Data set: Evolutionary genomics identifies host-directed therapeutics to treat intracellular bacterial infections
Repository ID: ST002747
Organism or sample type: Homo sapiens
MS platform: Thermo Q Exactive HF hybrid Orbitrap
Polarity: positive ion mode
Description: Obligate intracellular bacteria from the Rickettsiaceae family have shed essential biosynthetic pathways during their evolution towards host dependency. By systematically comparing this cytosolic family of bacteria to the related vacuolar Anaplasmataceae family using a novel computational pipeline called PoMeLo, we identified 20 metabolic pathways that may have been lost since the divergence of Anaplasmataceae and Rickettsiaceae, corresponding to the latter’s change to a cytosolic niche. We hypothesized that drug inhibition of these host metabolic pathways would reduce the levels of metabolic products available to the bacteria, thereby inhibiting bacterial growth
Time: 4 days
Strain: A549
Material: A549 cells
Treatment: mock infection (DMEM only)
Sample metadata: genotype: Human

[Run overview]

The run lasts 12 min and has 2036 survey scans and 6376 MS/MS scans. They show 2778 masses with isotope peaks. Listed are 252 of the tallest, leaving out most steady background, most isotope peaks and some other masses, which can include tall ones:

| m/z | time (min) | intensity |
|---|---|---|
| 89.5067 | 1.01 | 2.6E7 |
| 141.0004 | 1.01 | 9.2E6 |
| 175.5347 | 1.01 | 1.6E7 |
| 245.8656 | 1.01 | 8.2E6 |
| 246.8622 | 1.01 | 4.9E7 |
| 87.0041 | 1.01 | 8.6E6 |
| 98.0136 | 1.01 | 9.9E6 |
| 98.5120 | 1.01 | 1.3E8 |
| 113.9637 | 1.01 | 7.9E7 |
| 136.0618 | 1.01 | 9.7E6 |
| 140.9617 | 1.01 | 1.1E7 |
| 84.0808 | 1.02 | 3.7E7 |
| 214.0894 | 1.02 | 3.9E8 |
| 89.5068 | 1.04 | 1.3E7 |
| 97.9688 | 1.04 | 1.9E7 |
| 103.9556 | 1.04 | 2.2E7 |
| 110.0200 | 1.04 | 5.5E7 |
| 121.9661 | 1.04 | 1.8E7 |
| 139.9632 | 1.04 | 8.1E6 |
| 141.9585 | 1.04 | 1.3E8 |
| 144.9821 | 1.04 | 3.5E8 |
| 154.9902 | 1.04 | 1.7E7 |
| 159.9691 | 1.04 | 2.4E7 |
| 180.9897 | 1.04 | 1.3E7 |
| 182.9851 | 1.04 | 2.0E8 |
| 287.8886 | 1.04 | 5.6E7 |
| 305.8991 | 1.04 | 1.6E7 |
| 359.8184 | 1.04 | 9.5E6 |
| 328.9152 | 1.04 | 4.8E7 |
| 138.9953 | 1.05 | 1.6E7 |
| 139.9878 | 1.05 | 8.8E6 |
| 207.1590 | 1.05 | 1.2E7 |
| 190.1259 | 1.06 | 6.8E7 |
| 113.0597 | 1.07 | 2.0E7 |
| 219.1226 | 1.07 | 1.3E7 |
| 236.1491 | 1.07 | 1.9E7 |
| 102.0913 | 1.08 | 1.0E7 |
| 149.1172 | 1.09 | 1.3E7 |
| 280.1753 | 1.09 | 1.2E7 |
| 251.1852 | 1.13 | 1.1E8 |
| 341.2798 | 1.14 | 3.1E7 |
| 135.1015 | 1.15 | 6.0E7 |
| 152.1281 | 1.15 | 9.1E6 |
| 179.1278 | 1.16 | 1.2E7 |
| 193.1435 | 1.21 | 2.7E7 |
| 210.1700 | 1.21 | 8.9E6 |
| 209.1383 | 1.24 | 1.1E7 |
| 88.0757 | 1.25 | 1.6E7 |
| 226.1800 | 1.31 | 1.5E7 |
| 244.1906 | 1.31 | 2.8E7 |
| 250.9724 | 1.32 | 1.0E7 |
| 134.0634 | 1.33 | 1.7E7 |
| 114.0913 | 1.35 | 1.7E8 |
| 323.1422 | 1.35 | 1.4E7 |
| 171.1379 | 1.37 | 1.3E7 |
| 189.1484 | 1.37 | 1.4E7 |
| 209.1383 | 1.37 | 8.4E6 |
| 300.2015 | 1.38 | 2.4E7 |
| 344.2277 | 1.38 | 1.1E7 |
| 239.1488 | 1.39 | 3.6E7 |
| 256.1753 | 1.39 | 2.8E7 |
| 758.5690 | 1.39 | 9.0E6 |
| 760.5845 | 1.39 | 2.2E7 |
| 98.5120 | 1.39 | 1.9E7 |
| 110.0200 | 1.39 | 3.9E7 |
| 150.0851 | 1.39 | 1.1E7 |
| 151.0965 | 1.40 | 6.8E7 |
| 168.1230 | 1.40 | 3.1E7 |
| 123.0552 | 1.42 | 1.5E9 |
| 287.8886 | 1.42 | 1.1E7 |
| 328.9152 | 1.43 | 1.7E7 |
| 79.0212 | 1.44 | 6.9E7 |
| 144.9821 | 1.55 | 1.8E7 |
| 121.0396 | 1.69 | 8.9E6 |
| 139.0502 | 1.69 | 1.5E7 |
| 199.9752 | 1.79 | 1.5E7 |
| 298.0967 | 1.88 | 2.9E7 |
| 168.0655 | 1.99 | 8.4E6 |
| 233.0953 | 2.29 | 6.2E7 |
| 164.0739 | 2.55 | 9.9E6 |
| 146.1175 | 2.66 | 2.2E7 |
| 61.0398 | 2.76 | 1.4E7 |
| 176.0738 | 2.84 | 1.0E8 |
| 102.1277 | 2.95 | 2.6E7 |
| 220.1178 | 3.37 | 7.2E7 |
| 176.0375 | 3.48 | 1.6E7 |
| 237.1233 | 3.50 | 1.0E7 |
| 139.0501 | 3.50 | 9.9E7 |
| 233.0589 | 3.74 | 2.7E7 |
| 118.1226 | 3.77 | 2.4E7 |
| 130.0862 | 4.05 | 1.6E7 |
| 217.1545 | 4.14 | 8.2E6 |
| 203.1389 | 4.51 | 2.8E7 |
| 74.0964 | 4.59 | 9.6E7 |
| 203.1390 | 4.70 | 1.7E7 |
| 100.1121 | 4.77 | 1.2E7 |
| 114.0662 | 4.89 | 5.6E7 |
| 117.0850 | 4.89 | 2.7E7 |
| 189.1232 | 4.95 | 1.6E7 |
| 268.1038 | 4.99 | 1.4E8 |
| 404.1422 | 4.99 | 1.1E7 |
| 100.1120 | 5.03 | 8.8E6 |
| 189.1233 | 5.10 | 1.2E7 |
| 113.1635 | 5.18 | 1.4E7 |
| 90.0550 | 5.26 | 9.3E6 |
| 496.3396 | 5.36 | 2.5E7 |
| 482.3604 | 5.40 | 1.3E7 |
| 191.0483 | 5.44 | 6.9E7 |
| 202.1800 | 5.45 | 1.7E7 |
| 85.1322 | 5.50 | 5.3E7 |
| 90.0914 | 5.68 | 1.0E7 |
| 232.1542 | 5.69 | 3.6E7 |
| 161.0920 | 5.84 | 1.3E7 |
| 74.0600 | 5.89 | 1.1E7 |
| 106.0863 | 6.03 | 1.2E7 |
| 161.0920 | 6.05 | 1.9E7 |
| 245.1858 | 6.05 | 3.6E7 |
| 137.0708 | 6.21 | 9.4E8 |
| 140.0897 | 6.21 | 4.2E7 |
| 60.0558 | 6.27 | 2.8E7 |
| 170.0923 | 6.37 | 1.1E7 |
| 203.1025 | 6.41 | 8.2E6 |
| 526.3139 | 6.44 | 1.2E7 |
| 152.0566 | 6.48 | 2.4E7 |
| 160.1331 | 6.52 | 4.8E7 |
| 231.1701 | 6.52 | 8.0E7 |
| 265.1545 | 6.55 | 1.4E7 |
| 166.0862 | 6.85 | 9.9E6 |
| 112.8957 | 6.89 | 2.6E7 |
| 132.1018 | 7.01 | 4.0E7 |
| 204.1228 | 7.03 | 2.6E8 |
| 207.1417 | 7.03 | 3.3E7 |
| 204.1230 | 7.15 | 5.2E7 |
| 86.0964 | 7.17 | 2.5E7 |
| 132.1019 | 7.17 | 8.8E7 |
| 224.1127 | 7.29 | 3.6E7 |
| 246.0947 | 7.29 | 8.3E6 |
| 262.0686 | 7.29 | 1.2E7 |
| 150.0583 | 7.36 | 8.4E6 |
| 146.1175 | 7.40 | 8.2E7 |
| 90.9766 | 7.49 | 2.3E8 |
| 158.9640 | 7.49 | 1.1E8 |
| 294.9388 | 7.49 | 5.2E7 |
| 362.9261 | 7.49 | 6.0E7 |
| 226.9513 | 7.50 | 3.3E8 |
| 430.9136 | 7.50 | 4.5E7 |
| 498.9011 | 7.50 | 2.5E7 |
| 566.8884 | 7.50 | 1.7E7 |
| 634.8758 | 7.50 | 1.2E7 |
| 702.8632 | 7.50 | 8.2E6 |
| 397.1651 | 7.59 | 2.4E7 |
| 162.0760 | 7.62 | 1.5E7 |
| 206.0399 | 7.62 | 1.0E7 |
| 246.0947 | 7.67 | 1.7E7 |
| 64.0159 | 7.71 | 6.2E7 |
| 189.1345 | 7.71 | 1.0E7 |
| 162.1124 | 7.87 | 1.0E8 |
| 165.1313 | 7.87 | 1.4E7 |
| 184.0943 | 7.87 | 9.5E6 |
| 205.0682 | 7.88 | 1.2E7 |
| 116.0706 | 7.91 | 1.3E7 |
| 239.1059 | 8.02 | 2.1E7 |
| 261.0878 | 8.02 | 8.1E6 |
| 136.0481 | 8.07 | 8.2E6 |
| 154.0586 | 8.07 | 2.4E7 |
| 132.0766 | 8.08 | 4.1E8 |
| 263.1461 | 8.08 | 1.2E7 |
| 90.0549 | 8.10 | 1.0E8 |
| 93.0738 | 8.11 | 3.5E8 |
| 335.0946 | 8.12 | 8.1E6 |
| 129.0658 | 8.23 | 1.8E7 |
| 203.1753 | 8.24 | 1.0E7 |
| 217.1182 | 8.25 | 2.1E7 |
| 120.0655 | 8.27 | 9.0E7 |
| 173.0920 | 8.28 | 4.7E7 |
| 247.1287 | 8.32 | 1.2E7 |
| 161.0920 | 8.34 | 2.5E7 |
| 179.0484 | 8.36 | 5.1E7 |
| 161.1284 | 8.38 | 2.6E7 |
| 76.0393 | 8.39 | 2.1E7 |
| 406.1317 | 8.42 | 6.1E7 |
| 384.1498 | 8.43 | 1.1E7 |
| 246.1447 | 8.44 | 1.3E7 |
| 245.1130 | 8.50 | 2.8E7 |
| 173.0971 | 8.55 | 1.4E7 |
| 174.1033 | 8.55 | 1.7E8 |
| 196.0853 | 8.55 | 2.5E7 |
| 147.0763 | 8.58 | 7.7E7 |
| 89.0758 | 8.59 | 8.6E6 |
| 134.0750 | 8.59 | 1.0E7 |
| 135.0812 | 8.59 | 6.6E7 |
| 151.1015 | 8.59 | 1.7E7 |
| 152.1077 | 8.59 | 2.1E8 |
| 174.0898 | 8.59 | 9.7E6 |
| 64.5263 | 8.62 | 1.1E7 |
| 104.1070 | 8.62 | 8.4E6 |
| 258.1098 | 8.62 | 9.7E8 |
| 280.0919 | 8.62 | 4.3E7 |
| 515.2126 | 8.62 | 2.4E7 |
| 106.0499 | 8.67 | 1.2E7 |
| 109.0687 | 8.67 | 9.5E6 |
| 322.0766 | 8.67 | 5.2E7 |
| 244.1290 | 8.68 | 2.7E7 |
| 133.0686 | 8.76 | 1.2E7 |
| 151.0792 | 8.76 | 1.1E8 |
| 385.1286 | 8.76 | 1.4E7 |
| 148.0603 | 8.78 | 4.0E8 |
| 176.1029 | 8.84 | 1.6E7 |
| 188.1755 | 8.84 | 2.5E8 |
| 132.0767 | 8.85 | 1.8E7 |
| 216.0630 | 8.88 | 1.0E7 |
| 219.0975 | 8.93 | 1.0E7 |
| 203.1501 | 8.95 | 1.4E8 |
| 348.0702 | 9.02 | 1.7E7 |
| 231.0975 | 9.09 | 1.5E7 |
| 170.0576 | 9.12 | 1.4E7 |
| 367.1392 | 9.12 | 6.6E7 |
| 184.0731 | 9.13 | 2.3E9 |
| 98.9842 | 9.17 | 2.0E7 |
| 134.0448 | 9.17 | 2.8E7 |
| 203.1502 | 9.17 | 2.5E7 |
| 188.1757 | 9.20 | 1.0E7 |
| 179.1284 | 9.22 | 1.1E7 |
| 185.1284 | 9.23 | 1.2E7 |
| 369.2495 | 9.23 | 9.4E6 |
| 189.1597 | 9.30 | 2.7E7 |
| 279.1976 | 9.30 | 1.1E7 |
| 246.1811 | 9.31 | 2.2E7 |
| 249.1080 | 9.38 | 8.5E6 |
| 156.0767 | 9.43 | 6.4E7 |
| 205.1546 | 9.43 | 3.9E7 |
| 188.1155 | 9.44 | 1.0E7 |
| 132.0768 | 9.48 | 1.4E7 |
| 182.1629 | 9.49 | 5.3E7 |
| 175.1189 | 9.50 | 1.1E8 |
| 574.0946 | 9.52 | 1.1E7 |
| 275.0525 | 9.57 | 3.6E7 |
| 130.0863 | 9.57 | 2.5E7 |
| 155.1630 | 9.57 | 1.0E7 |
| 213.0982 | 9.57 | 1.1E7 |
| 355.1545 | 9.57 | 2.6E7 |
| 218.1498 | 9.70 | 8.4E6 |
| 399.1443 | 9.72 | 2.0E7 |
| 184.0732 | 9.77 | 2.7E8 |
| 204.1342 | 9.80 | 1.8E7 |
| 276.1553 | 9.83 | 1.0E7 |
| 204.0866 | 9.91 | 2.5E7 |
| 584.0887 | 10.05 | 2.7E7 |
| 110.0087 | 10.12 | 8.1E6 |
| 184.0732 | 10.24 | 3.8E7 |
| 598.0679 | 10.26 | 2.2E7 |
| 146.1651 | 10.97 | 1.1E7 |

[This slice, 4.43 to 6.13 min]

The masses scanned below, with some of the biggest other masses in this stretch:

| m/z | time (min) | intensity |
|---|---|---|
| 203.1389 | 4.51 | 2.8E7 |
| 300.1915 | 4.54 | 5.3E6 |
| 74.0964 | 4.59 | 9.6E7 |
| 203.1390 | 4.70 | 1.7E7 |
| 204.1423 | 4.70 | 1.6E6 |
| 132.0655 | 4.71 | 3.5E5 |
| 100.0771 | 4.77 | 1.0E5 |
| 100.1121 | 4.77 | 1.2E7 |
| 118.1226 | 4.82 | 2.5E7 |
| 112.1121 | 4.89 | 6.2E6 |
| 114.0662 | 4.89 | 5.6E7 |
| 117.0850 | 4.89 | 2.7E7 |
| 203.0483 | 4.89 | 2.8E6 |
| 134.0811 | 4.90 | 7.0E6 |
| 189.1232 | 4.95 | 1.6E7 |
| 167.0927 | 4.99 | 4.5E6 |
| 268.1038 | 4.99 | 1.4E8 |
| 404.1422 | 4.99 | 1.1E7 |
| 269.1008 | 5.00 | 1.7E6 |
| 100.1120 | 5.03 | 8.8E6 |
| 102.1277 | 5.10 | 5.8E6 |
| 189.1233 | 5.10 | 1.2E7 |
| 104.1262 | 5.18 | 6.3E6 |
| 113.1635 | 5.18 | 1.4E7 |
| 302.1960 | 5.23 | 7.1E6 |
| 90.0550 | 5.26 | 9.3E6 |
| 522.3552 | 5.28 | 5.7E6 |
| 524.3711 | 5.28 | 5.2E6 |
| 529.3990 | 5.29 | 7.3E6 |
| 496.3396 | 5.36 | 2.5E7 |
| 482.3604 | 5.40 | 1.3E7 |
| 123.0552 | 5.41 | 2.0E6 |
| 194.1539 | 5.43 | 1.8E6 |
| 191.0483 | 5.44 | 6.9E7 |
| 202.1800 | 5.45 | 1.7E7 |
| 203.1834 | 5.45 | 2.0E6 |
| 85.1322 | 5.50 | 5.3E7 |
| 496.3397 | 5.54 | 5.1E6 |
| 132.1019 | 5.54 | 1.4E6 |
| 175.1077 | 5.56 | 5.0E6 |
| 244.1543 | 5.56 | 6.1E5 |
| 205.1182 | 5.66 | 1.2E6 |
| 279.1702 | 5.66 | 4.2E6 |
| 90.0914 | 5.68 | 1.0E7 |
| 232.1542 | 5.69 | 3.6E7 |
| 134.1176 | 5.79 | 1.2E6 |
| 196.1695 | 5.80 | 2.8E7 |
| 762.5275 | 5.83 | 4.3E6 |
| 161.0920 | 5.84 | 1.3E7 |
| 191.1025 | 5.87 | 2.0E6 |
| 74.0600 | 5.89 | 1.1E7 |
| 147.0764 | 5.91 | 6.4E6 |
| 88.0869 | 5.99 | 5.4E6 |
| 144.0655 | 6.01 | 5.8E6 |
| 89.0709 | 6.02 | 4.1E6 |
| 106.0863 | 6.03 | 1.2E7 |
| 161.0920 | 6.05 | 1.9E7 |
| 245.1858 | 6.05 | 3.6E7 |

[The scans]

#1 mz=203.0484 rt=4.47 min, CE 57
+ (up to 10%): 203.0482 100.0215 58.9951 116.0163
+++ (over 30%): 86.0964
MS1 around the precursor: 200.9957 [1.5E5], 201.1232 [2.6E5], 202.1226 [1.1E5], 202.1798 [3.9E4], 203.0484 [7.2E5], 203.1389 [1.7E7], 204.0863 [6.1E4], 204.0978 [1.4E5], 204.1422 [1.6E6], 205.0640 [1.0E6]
Ion formula C7H11N2O3S+; adduct and structure open. This scan alone may not settle the call. Some main peaks are unassigned, so the spectrum may be mixed. The spectrum may be mixed.

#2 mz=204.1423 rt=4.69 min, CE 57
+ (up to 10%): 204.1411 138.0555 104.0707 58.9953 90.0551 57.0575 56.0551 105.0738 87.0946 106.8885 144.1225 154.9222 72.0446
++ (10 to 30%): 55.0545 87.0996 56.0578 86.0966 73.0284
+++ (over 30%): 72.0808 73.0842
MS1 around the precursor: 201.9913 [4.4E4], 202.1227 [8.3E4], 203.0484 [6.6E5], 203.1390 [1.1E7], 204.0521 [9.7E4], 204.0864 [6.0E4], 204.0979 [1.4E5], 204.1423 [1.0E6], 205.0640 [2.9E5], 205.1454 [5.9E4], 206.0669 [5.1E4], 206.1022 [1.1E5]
Ion C9H19N2O3+, likely [M+H]+ of C9H18N2O3; structure open. (p = 0.92) Likely class: Carboxylic acids and derivatives. The selected precursor is its M+1 isotope peak.

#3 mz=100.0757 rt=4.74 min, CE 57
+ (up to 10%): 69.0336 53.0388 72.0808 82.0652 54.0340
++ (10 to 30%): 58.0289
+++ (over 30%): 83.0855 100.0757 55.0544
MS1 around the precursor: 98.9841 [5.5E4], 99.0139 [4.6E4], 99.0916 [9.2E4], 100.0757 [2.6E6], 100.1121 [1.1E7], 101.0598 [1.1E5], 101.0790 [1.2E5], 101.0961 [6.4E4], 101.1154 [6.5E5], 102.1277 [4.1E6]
Ion formula C5H10NO+; adduct and structure open. The spectrum may be mixed.

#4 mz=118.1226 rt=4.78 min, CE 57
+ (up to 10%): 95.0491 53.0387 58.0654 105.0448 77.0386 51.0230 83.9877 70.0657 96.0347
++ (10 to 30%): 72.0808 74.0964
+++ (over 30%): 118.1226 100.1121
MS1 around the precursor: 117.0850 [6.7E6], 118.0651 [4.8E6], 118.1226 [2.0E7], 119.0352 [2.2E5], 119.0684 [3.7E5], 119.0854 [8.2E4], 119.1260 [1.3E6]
[M+H]+ of C6H15NO, probably N,N-Diethylethanolamine, CCN(CC)CCO. (p = 0.87). Likely class: Organonitrogen compounds.
Peaks: 53.0387 C4H5+; 58.0654 C3H8N+ (C3H8O lost); 72.0808 C4H10N+ (C2H6O lost); 74.0964 C4H12N+ (C2H4O lost); 100.1121 C6H14N+ (H2O lost); 118.1226 C6H16NO+ (precursor)
Candidates for C6H15NO [M+H]+, with the chance of each: N,N-Diethylethanolamine, CCN(CC)CCO (87%); something else (13%)

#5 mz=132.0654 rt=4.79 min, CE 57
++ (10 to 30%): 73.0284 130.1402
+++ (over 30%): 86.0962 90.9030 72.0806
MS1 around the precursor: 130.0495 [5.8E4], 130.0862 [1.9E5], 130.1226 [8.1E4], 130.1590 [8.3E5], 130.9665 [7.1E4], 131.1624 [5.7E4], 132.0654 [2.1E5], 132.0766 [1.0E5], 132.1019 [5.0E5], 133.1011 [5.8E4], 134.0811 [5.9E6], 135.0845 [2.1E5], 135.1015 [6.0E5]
Tentative composition C5H10NO3+. Some main peaks are unassigned, so the spectrum may be mixed. The spectrum may be mixed.

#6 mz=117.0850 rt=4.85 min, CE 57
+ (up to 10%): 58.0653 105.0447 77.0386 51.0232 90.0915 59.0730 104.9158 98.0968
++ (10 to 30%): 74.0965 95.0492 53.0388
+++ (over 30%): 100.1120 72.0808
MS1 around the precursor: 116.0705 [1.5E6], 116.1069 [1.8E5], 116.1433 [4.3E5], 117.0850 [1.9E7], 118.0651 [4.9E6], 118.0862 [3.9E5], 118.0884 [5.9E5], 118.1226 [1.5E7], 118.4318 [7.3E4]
Formula: undetermined. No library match.

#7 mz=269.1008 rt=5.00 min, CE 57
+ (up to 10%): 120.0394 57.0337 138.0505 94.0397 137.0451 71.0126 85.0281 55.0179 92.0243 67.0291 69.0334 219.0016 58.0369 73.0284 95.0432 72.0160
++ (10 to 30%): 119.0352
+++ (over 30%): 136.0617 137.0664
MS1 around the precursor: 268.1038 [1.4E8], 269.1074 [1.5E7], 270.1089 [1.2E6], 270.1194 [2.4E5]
Low-mass fragments fit 136.0617 C5H6N5+, 119.0352 C5H3N4+. Formula: undetermined. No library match. The spectrum may be mixed.

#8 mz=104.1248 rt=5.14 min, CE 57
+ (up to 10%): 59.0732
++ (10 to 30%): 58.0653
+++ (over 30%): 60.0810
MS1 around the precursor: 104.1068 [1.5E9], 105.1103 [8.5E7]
Tentative composition C6H16N+. The selected precursor is its M+2 isotope peak. (p = 0.77) The spectrum may be mixed.

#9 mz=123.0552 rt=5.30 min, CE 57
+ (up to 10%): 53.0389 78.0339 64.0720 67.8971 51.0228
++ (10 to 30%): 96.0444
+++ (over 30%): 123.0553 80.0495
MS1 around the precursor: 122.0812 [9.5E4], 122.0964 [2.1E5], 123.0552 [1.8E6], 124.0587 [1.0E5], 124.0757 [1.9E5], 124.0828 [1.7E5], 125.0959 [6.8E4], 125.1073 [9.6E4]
[M+H]+ of C6H6N2O, probably Nicotinamide, NC(=O)c1cccnc1. (p = 0.88). Likely class: Pyridines and derivatives.
Peaks: 53.0389 C4H5+ (C2H2N2O lost); 78.0339 C5H4N+ (CH3NO lost); 80.0495 C5H6N+ (HNCO lost); 96.0444 C5H6NO+ (HCN lost); 123.0553 C6H7N2O+ (precursor)
Candidates for C6H6N2O [M+H]+, with the chance of each: Nicotinamide, NC(=O)c1cccnc1 (88%); something else (12%)

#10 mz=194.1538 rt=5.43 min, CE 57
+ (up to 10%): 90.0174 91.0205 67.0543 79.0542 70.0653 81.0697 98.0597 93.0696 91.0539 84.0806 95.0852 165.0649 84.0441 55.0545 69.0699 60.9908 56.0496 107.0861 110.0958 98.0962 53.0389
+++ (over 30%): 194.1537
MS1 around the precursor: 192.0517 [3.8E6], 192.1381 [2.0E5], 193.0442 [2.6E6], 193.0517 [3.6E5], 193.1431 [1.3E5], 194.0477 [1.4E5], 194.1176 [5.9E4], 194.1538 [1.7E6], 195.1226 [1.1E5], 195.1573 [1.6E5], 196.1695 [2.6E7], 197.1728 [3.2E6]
Ion C12H20NO+, likely [M+H]+ of C12H19NO; structure open. (p = 0.83).
Peaks: 53.0389 C4H5+ (C8H15NO lost); 55.0545 C4H7+ (C8H13NO lost); 56.0496 C3H6N+ (C9H14O lost); 67.0543 C5H7+ (C7H13NO lost); 69.0699 C5H9+ (C7H11NO lost); 70.0653 C4H8N+ (C8H12O lost); 79.0542 C6H7+ (C6H13NO lost); 81.0697 C6H9+ (C6H11NO lost); 84.0441 C4H6NO+ (C8H14 lost); 84.0806 C5H10N+ (C7H10O lost); 91.0539 C7H7+ (C5H13NO lost); 93.0696 C7H9+ (C5H11NO lost); 95.0852 C7H11+ (C5H9NO lost); 98.0597 C5H8NO+ (C7H12 lost); 98.0962 C6H12N+ (C6H8O lost); 107.0861 C8H11+ (C4H9NO lost); 110.0958 C7H12N+ (C5H8O lost); 194.1537 C12H20NO+ (precursor)
Candidates for C12H19NO [M+H]+, with the chance of each: 1-azatricyclo[7.3.1.05,13]tridecan-2-one, O=C1CCC2CCCC3CCCN1C32 (15%); 4-methyl-9-azatricyclo[7.3.0.03,5]dodecan-8-one, CC1C2CCC(=O)N3CCCC3CC12 (6%); C=CCC1CCCC(=O)N2CCCC12 (5%); something else (74%)

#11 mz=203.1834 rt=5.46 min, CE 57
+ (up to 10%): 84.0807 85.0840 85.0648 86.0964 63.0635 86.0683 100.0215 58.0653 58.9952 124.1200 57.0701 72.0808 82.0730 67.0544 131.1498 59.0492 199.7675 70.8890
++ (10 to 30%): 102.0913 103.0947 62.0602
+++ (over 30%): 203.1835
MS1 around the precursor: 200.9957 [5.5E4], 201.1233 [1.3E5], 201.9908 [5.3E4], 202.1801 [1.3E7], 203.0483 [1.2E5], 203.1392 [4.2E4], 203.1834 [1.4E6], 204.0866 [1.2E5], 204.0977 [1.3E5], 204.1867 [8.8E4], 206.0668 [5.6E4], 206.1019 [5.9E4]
Ion formula C11H24NO2+; adduct and structure open. (p = 0.98) Likely class: Piperidines. The selected precursor is its M+1 isotope peak.

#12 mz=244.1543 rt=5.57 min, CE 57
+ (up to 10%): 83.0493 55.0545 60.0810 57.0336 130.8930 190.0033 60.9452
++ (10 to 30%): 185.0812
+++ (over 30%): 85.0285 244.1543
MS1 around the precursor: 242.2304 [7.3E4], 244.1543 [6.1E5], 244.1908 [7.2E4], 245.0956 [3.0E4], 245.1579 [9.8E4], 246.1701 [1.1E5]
CAR 5:1, C12H22NO4, [M]+ (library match). (acylcarnitine).
Peaks: 55.0545 C4H7+ (C8H15NO4 lost); 57.0336 C3H5O+ (C9H17NO3 lost); 60.0810 C3H10N+ (C9H12O4 lost); 83.0493 C5H7O+ (C7H15NO3 lost); 85.0285 C4H5O2+ (C8H17NO2 lost); 185.0812 C9H13O4+ (C3H9N lost); 244.1543 C12H22NO4+ (precursor)

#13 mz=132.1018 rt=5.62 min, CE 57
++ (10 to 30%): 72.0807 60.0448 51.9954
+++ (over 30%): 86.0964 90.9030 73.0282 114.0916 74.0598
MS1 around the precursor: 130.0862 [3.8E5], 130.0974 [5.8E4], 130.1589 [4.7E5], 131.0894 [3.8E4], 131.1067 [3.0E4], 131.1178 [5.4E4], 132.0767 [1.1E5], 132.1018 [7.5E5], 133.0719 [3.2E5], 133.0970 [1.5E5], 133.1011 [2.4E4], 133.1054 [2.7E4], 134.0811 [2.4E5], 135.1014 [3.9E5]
Ion C6H14NO2+, likely [M+H]+ of C6H13NO2; structure open. (p = 1.00).
Peaks: 60.0448 C2H6NO+ (C4H8O lost); 72.0807 C4H10N+ (C2H4O2 lost); 73.0282 C3H5O2+ (C3H9N lost); 74.0598 C3H8NO+ (C3H6O lost); 86.0964 C5H12N+ (CH2O2 lost); 114.0916 C6H12NO+ (H2O lost)

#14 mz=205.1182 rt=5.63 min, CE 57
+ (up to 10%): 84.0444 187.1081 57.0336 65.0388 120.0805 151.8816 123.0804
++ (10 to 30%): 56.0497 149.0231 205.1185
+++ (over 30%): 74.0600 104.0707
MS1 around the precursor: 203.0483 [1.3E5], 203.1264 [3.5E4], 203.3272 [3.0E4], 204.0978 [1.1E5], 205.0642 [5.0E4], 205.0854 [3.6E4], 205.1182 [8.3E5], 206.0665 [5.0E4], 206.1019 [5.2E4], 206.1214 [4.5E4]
Level 4: C8H16N2O4 | [M+H]+.
Peaks: 56.0497 C3H6N+ (C5H11NO4 lost); 57.0336 C3H5O+ (C5H12N2O3 lost); 74.0600 C3H8NO+ (C5H9NO3 lost); 84.0444 C4H6NO+ (C4H11NO3 lost); 104.0707 C4H10NO2+ (C4H7NO2 lost); 187.1081 C8H15N2O3+ (H2O lost); 205.1185 C8H17N2O4+ (precursor)

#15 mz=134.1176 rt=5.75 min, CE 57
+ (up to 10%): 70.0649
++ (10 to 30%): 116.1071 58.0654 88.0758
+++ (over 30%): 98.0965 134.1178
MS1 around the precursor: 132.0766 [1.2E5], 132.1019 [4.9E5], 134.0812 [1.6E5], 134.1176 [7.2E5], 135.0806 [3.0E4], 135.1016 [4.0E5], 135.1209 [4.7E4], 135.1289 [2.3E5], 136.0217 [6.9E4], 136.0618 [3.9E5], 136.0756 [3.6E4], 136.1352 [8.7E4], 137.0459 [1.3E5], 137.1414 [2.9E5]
[M+H]+ of C6H15NO2, probably Diisopropanolamine, CC(O)CNCC(C)O. (p = 0.89). Likely class: Organooxygen compounds.
Peaks: 58.0654 C3H8N+ (C3H8O2 lost); 70.0649 C4H8N+; 88.0758 C4H10NO+ (C2H6O lost); 98.0965 C6H12N+ (2 H2O lost); 116.1071 C6H14NO+ (H2O lost); 134.1178 C6H16NO2+ (precursor)
Candidates for C6H15NO2 [M+H]+, with the chance of each: Diisopropanolamine, CC(O)CNCC(C)O (89%); something else (11%)

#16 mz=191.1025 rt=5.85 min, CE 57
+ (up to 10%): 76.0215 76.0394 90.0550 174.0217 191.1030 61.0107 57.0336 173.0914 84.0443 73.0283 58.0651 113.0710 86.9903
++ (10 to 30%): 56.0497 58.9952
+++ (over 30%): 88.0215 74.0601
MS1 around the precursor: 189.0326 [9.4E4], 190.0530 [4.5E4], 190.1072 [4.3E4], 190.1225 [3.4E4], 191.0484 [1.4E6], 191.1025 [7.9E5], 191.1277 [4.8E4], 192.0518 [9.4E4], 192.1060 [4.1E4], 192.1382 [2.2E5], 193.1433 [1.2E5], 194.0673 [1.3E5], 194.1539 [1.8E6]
Ion C7H15N2O4+, likely [M+H]+ of C7H14N2O4; structure open. Some main peaks are unassigned, so the spectrum may be mixed. The spectrum may be mixed.

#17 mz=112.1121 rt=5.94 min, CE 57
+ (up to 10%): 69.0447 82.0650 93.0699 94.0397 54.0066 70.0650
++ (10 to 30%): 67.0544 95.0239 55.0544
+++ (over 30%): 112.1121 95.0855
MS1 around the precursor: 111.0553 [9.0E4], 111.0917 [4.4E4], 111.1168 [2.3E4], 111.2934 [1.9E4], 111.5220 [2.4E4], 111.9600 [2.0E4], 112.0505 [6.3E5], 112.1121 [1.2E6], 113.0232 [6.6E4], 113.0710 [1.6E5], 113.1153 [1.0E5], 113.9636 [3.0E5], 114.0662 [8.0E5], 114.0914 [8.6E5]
Ion formula C7H14N+; adduct and structure open. (p = 1.00).
Peaks: 55.0544 C4H7+ (C3H7N lost); 67.0544 C5H7+ (C2H7N lost); 82.0650 C5H8N+ (C2H6 lost); 95.0855 C7H11+ (NH3 lost); 112.1121 C7H14N+ (precursor)

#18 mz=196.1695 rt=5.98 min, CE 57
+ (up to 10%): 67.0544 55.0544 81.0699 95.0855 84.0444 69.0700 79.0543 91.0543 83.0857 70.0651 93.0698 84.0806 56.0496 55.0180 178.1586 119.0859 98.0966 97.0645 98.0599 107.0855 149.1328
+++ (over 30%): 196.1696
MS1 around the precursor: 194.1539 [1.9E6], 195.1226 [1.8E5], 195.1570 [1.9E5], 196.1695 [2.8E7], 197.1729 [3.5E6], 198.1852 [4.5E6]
Ion C12H22NO+, likely [M+H]+ of C12H21NO; structure open. (p = 0.75).
Peaks: 55.0180 C3H3O+ (C9H19N lost); 55.0544 C4H7+ (C8H15NO lost); 56.0496 C3H6N+ (C9H16O lost); 67.0544 C5H7+ (C7H15NO lost); 69.0700 C5H9+ (C7H13NO lost); 70.0651 C4H8N+ (C8H14O lost); 79.0543 C6H7+ (C6H15NO lost); 81.0699 C6H9+ (C6H13NO lost); 83.0857 C6H11+ (C6H11NO lost); 84.0444 C4H6NO+ (C8H16 lost); 84.0806 C5H10N+ (C7H12O lost); 91.0543 C7H7+; 93.0698 C7H9+ (C5H13NO lost); 95.0855 C7H11+ (C5H11NO lost); 97.0645 C6H9O+ (C6H13N lost); 98.0599 C5H8NO+ (C7H14 lost); 98.0966 C6H12N+ (C6H10O lost); 107.0855 C8H11+ (C4H11NO lost); 119.0859 C9H11+; 149.1328 C11H17+ (CH5NO lost); 178.1586 C12H20N+ (H2O lost); 196.1696 C12H22NO+ (precursor)
Candidates for C12H21NO [M+H]+, with the chance of each: 5-[(E)-oct-1-enyl]pyrrolidin-2-one, CCCCCCC=CC1CCC(=O)N1 (16%); something else (84%)

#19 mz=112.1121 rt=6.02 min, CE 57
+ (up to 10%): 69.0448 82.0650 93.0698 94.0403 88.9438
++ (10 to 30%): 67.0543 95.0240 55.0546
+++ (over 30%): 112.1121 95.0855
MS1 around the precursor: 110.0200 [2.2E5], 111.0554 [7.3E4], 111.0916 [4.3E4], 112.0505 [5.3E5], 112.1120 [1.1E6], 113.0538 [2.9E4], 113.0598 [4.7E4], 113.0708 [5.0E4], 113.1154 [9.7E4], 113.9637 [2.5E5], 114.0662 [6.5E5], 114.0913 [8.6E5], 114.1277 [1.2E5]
Ion formula C7H14N+; adduct and structure open. (p = 1.00).
Peaks: 55.0546 C4H7+ (C3H7N lost); 67.0543 C5H7+ (C2H7N lost); 82.0650 C5H8N+ (C2H6 lost); 95.0855 C7H11+ (NH3 lost); 112.1121 C7H14N+ (precursor)

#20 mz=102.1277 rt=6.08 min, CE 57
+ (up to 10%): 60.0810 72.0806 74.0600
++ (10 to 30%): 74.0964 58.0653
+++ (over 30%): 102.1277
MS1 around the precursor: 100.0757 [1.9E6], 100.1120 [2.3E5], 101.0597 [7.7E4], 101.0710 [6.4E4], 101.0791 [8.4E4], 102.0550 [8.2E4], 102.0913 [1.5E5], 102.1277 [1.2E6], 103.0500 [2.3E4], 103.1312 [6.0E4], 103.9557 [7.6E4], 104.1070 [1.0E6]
Ion formula C6H16N+; adduct and structure open. (p = 1.00). Likely class: Organonitrogen compounds.
Peaks: 58.0653 C3H8N+ (C3H8 lost); 60.0810 C3H10N+ (C3H6 lost); 72.0806 C4H10N+ (C2H6 lost); 74.0964 C4H12N+ (C2H4 lost); 102.1277 C6H16N+ (precursor)

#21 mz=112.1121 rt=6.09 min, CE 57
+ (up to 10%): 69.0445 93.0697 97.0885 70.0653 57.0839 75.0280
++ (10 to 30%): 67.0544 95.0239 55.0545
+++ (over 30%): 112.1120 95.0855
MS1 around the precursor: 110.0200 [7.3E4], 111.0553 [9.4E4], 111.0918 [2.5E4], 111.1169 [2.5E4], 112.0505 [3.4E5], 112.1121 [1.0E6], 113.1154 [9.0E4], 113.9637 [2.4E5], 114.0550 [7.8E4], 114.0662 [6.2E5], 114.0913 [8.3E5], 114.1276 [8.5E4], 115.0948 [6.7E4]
Ion formula C7H14N+; adduct and structure open. (p = 1.00).
Peaks: 55.0545 C4H7+ (C3H7N lost); 67.0544 C5H7+ (C2H7N lost); 95.0855 C7H11+ (NH3 lost); 112.1120 C7H14N+ (precursor)

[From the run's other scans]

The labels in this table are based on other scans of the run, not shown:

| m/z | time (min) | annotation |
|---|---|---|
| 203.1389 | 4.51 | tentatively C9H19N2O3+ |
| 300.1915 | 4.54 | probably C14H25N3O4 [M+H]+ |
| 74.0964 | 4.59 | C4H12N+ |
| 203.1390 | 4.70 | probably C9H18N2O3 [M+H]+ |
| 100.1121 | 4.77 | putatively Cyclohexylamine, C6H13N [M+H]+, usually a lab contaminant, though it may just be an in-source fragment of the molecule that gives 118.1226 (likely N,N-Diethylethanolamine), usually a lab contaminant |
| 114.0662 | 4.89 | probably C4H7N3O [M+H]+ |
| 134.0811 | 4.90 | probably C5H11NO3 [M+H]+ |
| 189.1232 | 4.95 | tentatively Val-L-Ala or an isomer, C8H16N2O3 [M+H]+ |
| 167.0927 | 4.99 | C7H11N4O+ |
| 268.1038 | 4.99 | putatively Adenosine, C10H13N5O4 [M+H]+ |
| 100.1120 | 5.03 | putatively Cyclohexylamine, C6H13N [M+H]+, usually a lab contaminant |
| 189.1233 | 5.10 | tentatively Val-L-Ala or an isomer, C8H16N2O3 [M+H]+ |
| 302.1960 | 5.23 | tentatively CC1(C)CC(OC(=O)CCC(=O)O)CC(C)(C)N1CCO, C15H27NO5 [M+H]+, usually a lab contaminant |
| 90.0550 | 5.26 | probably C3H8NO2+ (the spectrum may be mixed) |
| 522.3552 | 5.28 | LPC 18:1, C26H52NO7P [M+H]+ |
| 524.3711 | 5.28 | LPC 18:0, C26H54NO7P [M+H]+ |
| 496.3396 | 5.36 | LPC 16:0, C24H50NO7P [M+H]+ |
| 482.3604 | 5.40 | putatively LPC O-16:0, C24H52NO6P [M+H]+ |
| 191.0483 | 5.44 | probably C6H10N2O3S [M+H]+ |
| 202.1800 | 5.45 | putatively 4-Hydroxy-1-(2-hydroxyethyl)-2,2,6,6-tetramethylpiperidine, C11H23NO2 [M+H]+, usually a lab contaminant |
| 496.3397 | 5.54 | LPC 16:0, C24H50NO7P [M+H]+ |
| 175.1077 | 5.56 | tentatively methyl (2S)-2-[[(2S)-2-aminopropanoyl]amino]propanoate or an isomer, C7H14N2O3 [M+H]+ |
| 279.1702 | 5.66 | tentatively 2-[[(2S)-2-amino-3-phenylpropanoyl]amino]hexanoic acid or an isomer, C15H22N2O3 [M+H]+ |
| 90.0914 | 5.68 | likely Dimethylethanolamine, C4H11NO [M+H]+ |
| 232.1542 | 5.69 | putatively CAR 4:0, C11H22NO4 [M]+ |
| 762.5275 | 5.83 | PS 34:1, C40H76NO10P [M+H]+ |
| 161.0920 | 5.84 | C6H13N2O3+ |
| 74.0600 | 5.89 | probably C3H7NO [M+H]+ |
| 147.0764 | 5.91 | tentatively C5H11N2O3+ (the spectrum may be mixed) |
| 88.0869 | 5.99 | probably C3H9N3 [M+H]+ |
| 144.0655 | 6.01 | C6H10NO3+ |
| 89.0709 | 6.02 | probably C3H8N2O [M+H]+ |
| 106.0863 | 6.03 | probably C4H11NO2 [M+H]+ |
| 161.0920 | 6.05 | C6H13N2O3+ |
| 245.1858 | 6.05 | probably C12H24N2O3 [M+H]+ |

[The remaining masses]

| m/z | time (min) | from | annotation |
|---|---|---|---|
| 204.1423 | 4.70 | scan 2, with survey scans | probably an isotope peak of 203.1390 |
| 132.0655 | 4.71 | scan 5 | tentatively C5H10NO3+ (the spectrum may be mixed) |
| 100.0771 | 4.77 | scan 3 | probably C5H10NO+ (the spectrum may be mixed) |
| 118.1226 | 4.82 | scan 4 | likely N,N-Diethylethanolamine, C6H15NO [M+H]+, usually a lab contaminant |
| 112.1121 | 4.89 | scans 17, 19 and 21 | C7H14N+ |
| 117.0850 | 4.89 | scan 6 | unassigned |
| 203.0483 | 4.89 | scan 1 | probably C7H11N2O3S+ (the spectrum may be mixed) |
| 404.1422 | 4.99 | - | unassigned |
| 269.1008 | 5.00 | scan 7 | unassigned |
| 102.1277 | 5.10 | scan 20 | C6H16N+ |
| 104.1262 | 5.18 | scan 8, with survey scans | probably an isotope peak of 102.1277 |
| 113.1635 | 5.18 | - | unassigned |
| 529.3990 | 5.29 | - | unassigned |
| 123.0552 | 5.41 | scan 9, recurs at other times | likely Nicotinamide, C6H6N2O [M+H]+ (perhaps background, or a peak's tail) |
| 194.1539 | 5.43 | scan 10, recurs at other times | probably C12H19NO [M+H]+ (perhaps background, or a peak's tail) |
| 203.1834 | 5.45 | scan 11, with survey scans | probably an isotope peak of 202.1800 |
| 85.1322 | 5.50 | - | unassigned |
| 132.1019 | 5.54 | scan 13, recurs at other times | probably C6H13NO2 [M+H]+ (perhaps background, or a peak's tail) |
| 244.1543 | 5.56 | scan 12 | putatively CAR 5:1, C12H22NO4 [M]+ |
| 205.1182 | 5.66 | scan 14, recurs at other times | probably C8H16N2O4 [M+H]+ (perhaps background, or a peak's tail) |
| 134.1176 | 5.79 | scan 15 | likely Diisopropanolamine, C6H15NO2 [M+H]+, usually a lab contaminant |
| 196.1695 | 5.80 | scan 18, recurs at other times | probably C12H21NO [M+H]+ (perhaps background, or a peak's tail) |
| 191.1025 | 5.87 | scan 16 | probably C7H14N2O4 [M+H]+ (the spectrum may be mixed) |